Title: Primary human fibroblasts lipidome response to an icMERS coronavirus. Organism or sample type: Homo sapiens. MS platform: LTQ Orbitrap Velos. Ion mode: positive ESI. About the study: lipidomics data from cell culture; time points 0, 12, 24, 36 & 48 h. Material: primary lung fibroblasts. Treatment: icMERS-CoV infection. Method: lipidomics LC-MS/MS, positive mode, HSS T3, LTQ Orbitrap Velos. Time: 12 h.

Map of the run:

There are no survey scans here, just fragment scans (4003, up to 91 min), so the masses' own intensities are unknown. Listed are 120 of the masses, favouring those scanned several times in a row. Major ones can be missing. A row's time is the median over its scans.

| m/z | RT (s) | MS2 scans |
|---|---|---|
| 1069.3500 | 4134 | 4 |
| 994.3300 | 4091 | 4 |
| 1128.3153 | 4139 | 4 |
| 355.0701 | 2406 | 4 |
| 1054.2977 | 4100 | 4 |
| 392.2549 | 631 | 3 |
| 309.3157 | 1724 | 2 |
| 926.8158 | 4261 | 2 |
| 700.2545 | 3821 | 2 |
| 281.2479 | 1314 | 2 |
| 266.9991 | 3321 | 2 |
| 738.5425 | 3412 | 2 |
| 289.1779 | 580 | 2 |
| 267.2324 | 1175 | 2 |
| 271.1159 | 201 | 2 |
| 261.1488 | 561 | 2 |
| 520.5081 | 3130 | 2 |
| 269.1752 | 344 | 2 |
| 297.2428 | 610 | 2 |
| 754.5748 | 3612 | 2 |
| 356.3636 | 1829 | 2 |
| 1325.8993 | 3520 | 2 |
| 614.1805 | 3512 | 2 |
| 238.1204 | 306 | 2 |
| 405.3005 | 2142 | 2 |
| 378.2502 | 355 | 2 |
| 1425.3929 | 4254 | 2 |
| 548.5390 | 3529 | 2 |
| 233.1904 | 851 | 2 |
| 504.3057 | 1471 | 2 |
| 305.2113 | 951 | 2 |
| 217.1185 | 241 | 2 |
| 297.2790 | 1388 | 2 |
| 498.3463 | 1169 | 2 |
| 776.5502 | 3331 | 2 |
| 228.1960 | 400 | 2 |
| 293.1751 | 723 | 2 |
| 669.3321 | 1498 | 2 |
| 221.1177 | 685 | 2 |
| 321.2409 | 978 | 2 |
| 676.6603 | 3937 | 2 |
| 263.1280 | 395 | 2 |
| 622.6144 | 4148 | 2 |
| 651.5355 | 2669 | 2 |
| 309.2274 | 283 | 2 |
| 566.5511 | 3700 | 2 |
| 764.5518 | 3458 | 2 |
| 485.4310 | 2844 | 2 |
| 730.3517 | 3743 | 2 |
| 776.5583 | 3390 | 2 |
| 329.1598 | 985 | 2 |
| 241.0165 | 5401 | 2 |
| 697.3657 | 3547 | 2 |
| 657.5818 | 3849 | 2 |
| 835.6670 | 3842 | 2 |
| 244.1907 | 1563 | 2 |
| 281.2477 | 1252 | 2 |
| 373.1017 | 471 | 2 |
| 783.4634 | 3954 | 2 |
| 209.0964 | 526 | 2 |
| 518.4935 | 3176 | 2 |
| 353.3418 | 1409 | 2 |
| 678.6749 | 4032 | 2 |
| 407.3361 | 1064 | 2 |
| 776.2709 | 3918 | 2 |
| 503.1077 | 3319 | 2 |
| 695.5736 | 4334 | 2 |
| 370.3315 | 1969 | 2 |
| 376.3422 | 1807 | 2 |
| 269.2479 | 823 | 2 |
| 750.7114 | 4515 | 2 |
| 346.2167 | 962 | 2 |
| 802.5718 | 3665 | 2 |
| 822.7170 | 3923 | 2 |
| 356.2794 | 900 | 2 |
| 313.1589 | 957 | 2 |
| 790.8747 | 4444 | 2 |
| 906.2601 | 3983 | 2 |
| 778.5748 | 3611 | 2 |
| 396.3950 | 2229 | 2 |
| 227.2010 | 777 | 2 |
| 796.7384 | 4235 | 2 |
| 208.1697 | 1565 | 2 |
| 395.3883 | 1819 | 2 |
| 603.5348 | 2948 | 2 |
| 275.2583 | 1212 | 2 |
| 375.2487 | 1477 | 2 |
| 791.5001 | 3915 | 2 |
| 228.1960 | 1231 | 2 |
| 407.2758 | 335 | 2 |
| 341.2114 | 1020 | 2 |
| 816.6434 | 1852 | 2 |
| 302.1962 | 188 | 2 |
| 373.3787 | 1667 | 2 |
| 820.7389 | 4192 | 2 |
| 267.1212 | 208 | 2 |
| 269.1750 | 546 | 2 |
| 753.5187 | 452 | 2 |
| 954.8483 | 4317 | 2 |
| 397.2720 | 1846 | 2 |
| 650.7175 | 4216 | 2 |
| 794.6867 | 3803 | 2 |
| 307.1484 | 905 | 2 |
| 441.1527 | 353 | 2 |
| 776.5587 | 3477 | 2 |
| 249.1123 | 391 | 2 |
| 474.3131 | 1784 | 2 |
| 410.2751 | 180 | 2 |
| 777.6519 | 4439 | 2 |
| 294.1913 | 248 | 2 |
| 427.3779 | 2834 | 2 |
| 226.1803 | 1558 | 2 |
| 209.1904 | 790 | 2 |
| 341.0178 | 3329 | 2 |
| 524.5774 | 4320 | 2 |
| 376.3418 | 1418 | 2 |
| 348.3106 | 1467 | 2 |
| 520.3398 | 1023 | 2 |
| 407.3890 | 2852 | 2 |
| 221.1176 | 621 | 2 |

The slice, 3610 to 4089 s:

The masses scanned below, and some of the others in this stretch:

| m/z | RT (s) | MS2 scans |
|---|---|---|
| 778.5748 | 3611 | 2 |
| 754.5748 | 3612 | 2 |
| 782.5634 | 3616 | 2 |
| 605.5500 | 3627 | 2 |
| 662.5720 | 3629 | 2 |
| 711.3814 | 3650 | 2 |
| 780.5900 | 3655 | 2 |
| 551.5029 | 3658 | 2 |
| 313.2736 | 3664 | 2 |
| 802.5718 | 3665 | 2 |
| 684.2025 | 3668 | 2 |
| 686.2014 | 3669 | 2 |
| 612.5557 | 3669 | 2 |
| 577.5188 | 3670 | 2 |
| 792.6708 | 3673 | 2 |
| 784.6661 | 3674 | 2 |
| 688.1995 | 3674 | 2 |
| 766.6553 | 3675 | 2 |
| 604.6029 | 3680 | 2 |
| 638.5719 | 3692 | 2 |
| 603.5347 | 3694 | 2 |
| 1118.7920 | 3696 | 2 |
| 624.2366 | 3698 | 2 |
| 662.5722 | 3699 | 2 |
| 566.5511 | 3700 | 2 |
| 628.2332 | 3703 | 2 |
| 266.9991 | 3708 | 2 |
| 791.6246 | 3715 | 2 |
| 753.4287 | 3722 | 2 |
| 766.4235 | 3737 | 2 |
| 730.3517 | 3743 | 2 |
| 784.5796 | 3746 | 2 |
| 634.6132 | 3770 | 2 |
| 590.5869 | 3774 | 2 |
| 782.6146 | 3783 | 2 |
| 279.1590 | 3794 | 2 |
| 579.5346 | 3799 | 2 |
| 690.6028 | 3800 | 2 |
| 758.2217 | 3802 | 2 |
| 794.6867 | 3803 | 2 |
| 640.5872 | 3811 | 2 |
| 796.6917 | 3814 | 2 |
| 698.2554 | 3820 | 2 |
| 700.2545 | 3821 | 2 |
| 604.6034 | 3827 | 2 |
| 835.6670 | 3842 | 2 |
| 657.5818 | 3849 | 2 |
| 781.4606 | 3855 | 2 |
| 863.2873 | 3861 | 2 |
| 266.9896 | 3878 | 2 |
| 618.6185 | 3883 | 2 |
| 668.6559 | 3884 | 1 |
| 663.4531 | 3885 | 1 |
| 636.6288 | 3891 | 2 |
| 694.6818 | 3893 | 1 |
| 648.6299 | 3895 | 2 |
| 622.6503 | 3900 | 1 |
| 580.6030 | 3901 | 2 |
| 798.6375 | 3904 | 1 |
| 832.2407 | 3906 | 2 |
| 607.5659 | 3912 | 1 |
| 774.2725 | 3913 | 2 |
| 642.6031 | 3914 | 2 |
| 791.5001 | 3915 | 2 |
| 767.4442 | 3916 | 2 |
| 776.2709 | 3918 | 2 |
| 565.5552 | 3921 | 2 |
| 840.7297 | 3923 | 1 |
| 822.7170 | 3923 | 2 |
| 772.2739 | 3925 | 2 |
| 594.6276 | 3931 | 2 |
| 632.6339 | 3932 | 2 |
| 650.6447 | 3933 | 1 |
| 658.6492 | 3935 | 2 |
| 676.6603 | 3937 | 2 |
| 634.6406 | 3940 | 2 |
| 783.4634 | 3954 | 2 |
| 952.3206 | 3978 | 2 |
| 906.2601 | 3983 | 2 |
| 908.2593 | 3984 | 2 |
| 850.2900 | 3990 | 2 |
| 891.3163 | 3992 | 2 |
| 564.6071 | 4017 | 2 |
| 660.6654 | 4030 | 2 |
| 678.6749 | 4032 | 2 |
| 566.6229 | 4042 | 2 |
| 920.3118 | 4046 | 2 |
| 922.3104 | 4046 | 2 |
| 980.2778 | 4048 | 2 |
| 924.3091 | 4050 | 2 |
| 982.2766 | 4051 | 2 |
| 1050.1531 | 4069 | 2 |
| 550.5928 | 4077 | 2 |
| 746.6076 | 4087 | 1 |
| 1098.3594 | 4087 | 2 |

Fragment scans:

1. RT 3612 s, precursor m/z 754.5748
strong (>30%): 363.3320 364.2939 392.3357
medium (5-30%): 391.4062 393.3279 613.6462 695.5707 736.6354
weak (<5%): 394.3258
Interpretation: Ion formula probably C43H81NO7P+. A better scan would help confirm this.

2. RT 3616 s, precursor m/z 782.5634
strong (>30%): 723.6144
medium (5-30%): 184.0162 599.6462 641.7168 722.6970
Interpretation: Ion formula probably C42H82NNaO8P+. A better scan would help confirm this. Some main peaks are unassigned, so the spectrum may be mixed.

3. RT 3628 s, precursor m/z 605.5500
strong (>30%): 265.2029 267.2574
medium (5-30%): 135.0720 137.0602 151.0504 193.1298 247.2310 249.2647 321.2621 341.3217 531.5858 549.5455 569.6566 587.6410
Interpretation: Ion formula probably C39H73O4+. Some main peaks are unassigned, so the spectrum may be mixed.

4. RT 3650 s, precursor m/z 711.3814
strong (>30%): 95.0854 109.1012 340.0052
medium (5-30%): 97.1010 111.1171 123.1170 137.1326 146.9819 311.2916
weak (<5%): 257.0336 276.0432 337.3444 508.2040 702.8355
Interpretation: Low-mass fragments fit 137.1326 C10H17+, 123.1170 C9H15+, 111.1171 C8H15+, 109.1012 C8H13+, 97.1010 C7H13+, 95.0854 C7H11+. Formula: undetermined. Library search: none.

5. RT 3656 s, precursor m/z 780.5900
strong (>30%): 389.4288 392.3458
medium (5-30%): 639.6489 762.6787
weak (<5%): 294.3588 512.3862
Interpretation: Ion formula probably C45H83NO7P+. A better scan would help confirm this. Estimated probability 0.70.

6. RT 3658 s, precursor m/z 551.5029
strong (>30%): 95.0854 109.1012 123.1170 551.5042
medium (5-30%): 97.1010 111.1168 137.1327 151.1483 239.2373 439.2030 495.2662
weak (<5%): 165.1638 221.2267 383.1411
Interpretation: The ion is C35H67O4+. Estimated probability 1.00. Class: Glycerolipids.
Peaks: 95.0854 C7H11+ | 97.1010 C7H13+ | 109.1012 C8H13+ | 111.1168 C8H15+ | 123.1170 C9H15+ | 137.1327 C10H17+ | 151.1483 C11H19+ | 165.1638 C12H21+ | 221.2267 C16H29+ | 239.2373 C16H31O+ | 551.5042 C35H67O4+ precursor

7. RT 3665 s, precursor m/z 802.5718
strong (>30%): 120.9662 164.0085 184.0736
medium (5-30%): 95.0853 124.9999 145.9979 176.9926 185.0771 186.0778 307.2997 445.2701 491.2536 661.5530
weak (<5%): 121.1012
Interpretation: Ion formula probably C45H82NNaO7P+. Estimated probability 0.88. Class: Glycerophospholipids.
Peaks: 95.0853 C7H11+ | 121.1012 C9H13+ | 145.9979 C2H6NNaO3P+ | 164.0085 C2H8NNaO4P+ | 176.9926 C3H7NaO5P+ | 307.2997 C21H39O+ | 491.2536 C25H41NaO6P+ | 661.5530 C43H74NaO3+

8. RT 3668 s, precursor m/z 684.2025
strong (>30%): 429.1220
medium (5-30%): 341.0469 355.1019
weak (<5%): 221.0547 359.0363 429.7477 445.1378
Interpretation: Reads as siloxane background ion. A better scan would help confirm this. Estimated probability 0.93.

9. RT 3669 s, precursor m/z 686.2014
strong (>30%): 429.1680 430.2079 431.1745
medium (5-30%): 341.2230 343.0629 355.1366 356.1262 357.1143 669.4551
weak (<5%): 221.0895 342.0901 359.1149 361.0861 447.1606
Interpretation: Reads as siloxane background ion. A better scan would help confirm this. Estimated probability 0.93.

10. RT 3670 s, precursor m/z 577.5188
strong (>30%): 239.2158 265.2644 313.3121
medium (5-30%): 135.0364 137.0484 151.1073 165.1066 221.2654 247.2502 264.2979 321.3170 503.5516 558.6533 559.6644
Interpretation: The ion is C37H69O4+. A better scan would help confirm this.

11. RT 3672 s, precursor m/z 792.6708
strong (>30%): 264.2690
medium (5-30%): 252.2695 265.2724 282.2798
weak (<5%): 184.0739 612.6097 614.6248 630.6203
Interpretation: Probably HexCer 42:2;O2, C48H91NO8, as [M+H-H2O]+. Estimated probability 0.81.
Peaks: 252.2695 C17H34N+ | 264.2690 C18H34N+ | 282.2798 C18H36NO+ | 614.6248 C42H80NO+

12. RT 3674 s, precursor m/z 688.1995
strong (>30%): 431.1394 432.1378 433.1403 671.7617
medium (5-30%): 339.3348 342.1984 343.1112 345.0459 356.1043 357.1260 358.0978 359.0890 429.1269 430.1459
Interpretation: Candidate ion formulas, none certain: C34H35NNaO13+ 0.10. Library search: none.

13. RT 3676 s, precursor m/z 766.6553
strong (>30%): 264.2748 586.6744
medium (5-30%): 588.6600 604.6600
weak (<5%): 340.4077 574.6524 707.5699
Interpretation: Ion formula probably C46H88NO7+. Some main peaks are unassigned, so the spectrum may be mixed.

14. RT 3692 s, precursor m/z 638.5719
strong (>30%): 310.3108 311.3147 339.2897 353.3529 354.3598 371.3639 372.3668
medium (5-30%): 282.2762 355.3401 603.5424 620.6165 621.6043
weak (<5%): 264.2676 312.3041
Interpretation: Ion formula probably C39H76NO5+.

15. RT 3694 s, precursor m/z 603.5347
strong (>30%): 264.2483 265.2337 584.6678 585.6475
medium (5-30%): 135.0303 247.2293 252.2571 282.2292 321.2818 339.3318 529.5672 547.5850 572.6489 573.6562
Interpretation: Ion formula probably C39H71O4+. Some main peaks are unassigned, so the spectrum may be mixed.

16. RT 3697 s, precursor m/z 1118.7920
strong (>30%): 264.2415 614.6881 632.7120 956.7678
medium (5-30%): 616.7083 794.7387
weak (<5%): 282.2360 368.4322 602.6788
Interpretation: The ion is C60H112NO17+. A better scan would help confirm this.

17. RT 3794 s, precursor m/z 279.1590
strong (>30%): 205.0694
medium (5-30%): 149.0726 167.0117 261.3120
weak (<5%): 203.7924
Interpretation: The ion is C16H23O4+. A better scan would help confirm this. Some main peaks are unassigned, so the spectrum may be mixed.

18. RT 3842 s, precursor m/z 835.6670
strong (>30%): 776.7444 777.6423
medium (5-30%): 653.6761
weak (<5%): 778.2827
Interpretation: Lipid SM 42:2;O2 (C47H93N2O6P, [M+Na]+); chains and positions are not fixed. A better scan would help confirm this. Estimated probability 0.91.
Peaks: 777.6423 C47H88NO5P+•

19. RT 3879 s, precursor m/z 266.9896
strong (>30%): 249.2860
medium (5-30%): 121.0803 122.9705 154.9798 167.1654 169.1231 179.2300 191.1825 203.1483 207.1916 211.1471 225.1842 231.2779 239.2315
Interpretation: Reads as inorganic or metal-containing ion. A better scan would help confirm this. Estimated probability 0.78.

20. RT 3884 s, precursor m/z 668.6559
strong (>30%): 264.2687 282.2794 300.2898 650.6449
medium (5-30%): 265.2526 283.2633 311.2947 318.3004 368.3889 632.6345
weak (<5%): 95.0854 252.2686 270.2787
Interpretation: Probably Cer 42:0;O3, C42H85NO4, as [M+H]+. Estimated probability 0.72.
Peaks: 252.2686 C17H34N+ | 264.2687 C18H34N+ | 265.2526 C18H33O+ | 282.2794 C18H36NO+ | 283.2633 C18H35O2+ | 300.2898 C18H38NO2+ | 311.2947 C20H39O2+ | 318.3004 C18H40NO3+ | 368.3889 C24H50NO+ | 632.6345 C42H82NO2+ | 650.6449 C42H84NO3+

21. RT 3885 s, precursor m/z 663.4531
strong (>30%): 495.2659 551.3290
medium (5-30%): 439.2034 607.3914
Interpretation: Likely Tris(2,4-di-tert-butylphenyl)phosphate, CC(C)(C)c1ccc(OP(=O)(Oc2ccc(C(C)(C)C)cc2C(C)(C)C)Oc2ccc(C(C)(C)C)cc2C(C)(C)C)c(C(C)(C)C)c1 (C42H63O4P, [M+H]+). Estimated probability 0.80. Class: Organic phosphoric acids and derivatives.
Peaks: 439.2034 C26H32O4P+ | 495.2659 C30H40O4P+ | 551.3290 C34H48O4P+ | 607.3914 C38H56O4P+
Ranked candidates for C42H63O4P [M+H]+: Tris(2,4-di-tert-butylphenyl)phosphate, CC(C)(C)c1ccc(OP(=O)(Oc2ccc(C(C)(C)C)cc2C(C)(C)C)Oc2ccc(C(C)(C)C)cc2C(C)(C)C)c(C(C)(C)C)c1: 80% | tris(3,5-ditert-butylphenyl) phosphate, CC(C)(C)c1cc(OP(=O)(Oc2cc(C(C)(C)C)cc(C(C)(C)C)c2)Oc2cc(C(C)(C)C)cc(C(C)(C)C)c2)cc(C(C)(C)C)c1: 4% | other: 16%

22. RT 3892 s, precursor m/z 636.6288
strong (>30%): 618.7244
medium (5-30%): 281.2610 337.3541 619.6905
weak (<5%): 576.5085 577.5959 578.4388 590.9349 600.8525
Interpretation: Ion formula probably C41H82NO3+. Some main peaks are unassigned, so the spectrum may be mixed.

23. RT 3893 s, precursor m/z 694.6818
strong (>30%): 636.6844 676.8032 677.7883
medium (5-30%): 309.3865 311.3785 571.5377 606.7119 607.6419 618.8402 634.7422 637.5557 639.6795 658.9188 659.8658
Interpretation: Reads as inorganic or metal-containing ion. Estimated probability 0.65.

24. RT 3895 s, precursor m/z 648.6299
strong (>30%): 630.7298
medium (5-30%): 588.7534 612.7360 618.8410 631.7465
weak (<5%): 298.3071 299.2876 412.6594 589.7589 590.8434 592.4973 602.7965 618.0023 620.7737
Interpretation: Reads as inorganic or metal-containing ion. Estimated probability 0.65.

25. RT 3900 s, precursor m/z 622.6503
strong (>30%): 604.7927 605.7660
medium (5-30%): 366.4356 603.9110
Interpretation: The ion is C41H84NO2+. A better scan would help confirm this.

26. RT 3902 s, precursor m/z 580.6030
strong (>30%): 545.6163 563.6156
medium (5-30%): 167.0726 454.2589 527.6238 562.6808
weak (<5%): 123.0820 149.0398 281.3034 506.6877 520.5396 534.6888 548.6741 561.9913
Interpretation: Ion formula probably C38H78NO2+. A better scan would help confirm this. Some main peaks are unassigned, so the spectrum may be mixed.

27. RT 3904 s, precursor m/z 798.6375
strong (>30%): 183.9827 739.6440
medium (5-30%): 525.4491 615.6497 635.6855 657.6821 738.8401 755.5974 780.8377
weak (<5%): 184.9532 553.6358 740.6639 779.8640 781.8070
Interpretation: Ion formula probably C46H89NO7P+. A better scan would help confirm this. Some main peaks are unassigned, so the spectrum may be mixed.

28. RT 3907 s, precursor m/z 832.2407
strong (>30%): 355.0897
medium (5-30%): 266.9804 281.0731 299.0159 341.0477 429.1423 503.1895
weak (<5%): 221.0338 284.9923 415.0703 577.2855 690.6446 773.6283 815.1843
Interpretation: Reads as siloxane background ion. A better scan would help confirm this. Estimated probability 0.93.

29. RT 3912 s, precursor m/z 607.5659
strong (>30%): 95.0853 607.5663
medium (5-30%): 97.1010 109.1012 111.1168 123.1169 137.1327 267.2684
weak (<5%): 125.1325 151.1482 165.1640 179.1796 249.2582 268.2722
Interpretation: The ion is C39H75O4+. Estimated probability 1.00. Class: Glycerolipids.
Peaks: 95.0853 C7H11+ | 97.1010 C7H13+ | 109.1012 C8H13+ | 111.1168 C8H15+ | 123.1169 C9H15+ | 125.1325 C9H17+ | 137.1327 C10H17+ | 151.1482 C11H19+ | 165.1640 C12H21+ | 179.1796 C13H23+ | 249.2582 C18H33+ | 267.2684 C18H35O+ | 607.5663 C39H75O4+ precursor

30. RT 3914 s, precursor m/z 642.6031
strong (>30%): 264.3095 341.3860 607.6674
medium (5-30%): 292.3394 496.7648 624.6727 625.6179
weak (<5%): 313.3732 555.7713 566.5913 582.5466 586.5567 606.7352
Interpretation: Ion formula probably C39H80NO5+. Some main peaks are unassigned, so the spectrum may be mixed.

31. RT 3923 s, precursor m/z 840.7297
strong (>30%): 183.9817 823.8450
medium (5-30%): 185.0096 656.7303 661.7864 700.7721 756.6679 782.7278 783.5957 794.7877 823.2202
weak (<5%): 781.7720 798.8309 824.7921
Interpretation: Ion formula probably C50H98NO8+. Some main peaks are unassigned, so the spectrum may be mixed.

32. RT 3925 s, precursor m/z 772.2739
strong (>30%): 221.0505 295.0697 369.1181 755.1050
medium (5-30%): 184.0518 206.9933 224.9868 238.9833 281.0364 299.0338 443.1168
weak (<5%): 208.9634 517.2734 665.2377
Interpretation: Reads as siloxane background ion. A better scan would help confirm this. Estimated probability 0.93.

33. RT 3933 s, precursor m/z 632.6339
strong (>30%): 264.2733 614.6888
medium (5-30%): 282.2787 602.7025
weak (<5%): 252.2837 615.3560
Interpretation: Reads as inorganic or metal-containing ion. A better scan would help confirm this. Estimated probability 0.78.

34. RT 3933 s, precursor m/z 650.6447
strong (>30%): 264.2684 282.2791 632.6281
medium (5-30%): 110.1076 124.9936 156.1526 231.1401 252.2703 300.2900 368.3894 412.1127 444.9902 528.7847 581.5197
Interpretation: The fragments point to ceramide: Cer 18:1;O2/24:0, C42H83NO3, [M+H]+.
Peaks: 264.2684 C18H34N+ | 282.2791 C18H36NO+ | 300.2900 C18H38NO2+ | 368.3894 C24H50NO+

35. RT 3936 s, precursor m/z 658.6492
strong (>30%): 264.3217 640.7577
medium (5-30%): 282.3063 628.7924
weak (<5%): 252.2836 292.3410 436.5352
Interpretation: The ion is C44H84NO2+. A better scan would help confirm this. Some main peaks are unassigned, so the spectrum may be mixed.

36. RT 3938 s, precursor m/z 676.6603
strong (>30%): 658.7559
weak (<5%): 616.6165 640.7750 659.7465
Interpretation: The ion is C44H86NO3+. A better scan would help confirm this. Some main peaks are unassigned, so the spectrum may be mixed.

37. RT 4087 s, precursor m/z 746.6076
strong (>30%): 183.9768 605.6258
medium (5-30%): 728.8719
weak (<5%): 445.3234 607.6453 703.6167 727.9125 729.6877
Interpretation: Candidate ion formulas, none certain: C42H85NO7P+ 0.30. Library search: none.

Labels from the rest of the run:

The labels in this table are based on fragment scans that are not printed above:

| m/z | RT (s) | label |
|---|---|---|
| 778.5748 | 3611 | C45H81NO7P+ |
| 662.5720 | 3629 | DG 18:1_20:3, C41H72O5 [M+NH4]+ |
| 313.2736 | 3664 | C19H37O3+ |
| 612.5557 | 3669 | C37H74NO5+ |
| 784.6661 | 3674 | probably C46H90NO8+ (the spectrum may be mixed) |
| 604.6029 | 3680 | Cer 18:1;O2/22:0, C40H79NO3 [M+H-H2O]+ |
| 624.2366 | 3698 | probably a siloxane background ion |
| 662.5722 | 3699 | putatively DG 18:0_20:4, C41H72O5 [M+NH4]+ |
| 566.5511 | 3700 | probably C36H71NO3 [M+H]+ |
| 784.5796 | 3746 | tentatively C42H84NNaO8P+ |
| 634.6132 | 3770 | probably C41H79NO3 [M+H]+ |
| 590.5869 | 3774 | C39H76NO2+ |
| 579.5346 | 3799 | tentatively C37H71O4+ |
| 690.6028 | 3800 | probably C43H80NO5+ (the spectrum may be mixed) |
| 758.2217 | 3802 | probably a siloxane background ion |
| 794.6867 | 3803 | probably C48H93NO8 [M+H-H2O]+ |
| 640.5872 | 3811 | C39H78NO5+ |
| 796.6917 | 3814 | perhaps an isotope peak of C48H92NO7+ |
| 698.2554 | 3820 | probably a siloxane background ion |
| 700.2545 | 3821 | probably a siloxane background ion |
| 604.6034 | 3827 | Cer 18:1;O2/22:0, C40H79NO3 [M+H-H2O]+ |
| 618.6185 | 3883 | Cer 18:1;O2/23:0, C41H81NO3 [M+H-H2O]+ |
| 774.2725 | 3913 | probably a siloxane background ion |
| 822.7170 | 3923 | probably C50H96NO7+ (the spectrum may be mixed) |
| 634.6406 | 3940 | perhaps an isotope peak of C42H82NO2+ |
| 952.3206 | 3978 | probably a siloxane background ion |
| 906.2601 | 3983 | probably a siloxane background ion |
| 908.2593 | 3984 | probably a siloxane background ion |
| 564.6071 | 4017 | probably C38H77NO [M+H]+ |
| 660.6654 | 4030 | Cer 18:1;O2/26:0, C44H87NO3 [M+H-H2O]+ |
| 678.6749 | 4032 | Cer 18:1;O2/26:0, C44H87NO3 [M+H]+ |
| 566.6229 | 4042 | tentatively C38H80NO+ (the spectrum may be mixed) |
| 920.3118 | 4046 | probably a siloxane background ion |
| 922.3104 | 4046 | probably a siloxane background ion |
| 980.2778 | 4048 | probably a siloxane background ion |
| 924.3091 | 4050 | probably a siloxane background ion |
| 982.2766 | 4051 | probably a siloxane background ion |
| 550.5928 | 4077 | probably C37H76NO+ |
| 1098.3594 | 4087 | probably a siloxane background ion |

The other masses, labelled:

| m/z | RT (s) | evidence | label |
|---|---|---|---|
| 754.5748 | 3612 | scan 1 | tentatively C43H81NO7P+ |
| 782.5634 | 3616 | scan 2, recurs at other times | tentatively C42H82NNaO8P+ (the spectrum may be mixed) (perhaps background, or a peak's tail) |
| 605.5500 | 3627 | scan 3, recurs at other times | tentatively C39H73O4+ (the spectrum may be mixed) (perhaps background, or a peak's tail) |
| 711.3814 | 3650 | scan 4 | unlabelled |
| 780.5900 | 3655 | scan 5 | tentatively C45H83NO7P+ |
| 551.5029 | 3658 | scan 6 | C35H67O4+ |
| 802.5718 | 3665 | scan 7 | tentatively C45H82NNaO7P+ |
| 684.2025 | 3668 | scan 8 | probably a siloxane background ion |
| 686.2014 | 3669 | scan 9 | probably a siloxane background ion |
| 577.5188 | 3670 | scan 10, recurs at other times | probably C37H69O4+ (perhaps background, or a peak's tail) |
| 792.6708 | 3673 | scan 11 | likely HexCer 42:2;O2, C48H91NO8 [M+H-H2O]+ |
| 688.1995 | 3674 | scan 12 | unlabelled |
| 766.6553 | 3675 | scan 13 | tentatively C46H88NO7+ (the spectrum may be mixed) |
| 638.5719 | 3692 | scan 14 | tentatively C39H76NO5+ |
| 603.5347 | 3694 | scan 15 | tentatively C39H71O4+ (the spectrum may be mixed) |
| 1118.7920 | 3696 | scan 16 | probably C60H112NO17+ |
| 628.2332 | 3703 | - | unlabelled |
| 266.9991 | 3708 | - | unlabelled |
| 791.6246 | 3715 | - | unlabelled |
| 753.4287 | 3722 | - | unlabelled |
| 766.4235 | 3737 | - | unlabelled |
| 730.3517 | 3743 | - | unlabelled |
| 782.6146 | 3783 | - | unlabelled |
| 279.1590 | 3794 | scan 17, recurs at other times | probably C16H23O4+ (the spectrum may be mixed) (perhaps background, or a peak's tail) |
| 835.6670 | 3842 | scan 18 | likely SM 42:2;O2, C47H93N2O6P [M+Na]+ |
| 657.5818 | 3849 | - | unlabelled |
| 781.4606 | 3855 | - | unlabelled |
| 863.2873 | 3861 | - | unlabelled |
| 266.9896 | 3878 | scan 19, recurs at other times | probably an inorganic or metal-containing ion (perhaps background, or a peak's tail) |
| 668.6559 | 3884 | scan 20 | likely Cer 42:0;O3, C42H85NO4 [M+H]+ |
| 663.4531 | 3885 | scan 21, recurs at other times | likely Tris(2,4-di-tert-butylphenyl)phosphate, C42H63O4P [M+H]+, usually a lab contaminant (perhaps background, or a peak's tail) |
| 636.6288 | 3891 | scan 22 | tentatively C41H82NO3+ (the spectrum may be mixed) |
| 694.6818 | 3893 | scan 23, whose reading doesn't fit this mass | unlabelled |
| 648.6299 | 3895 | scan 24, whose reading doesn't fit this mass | unlabelled |
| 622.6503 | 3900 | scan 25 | probably C41H84NO2+ |
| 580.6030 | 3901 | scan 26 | tentatively C38H78NO2+ (the spectrum may be mixed) |
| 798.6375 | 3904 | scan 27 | tentatively C46H89NO7P+ (the spectrum may be mixed) |
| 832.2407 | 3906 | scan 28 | probably a siloxane background ion |
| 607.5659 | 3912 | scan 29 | C39H75O4+ |
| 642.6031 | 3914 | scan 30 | tentatively C39H80NO5+ (the spectrum may be mixed) |
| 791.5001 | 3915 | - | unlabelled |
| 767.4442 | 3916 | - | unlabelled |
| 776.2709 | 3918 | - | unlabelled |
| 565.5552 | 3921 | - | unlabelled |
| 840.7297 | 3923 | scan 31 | tentatively C50H98NO8+ (the spectrum may be mixed) |
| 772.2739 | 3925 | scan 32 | probably a siloxane background ion |
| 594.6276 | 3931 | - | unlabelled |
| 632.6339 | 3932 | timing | probably [M+H-H2O]+ of the molecule that gives 650.6447 (Cer 18:1;O2/24:0) |
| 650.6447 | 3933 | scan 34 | Cer 18:1;O2/24:0, C42H83NO3 [M+H]+ |
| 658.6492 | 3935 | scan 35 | probably C44H84NO2+ (the spectrum may be mixed) |
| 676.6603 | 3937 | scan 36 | probably C44H86NO3+ (the spectrum may be mixed) |
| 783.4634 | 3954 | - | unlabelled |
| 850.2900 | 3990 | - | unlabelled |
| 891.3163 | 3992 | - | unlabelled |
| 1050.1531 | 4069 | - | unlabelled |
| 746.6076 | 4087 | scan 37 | unlabelled |

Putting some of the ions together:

- At 3933 s, 2 masses probably come from one molecule, Cer 18:1;O2/24:0 (C42H83NO3): 650.6447 [M+H]+ and 632.6339 [M+H-H2O]+.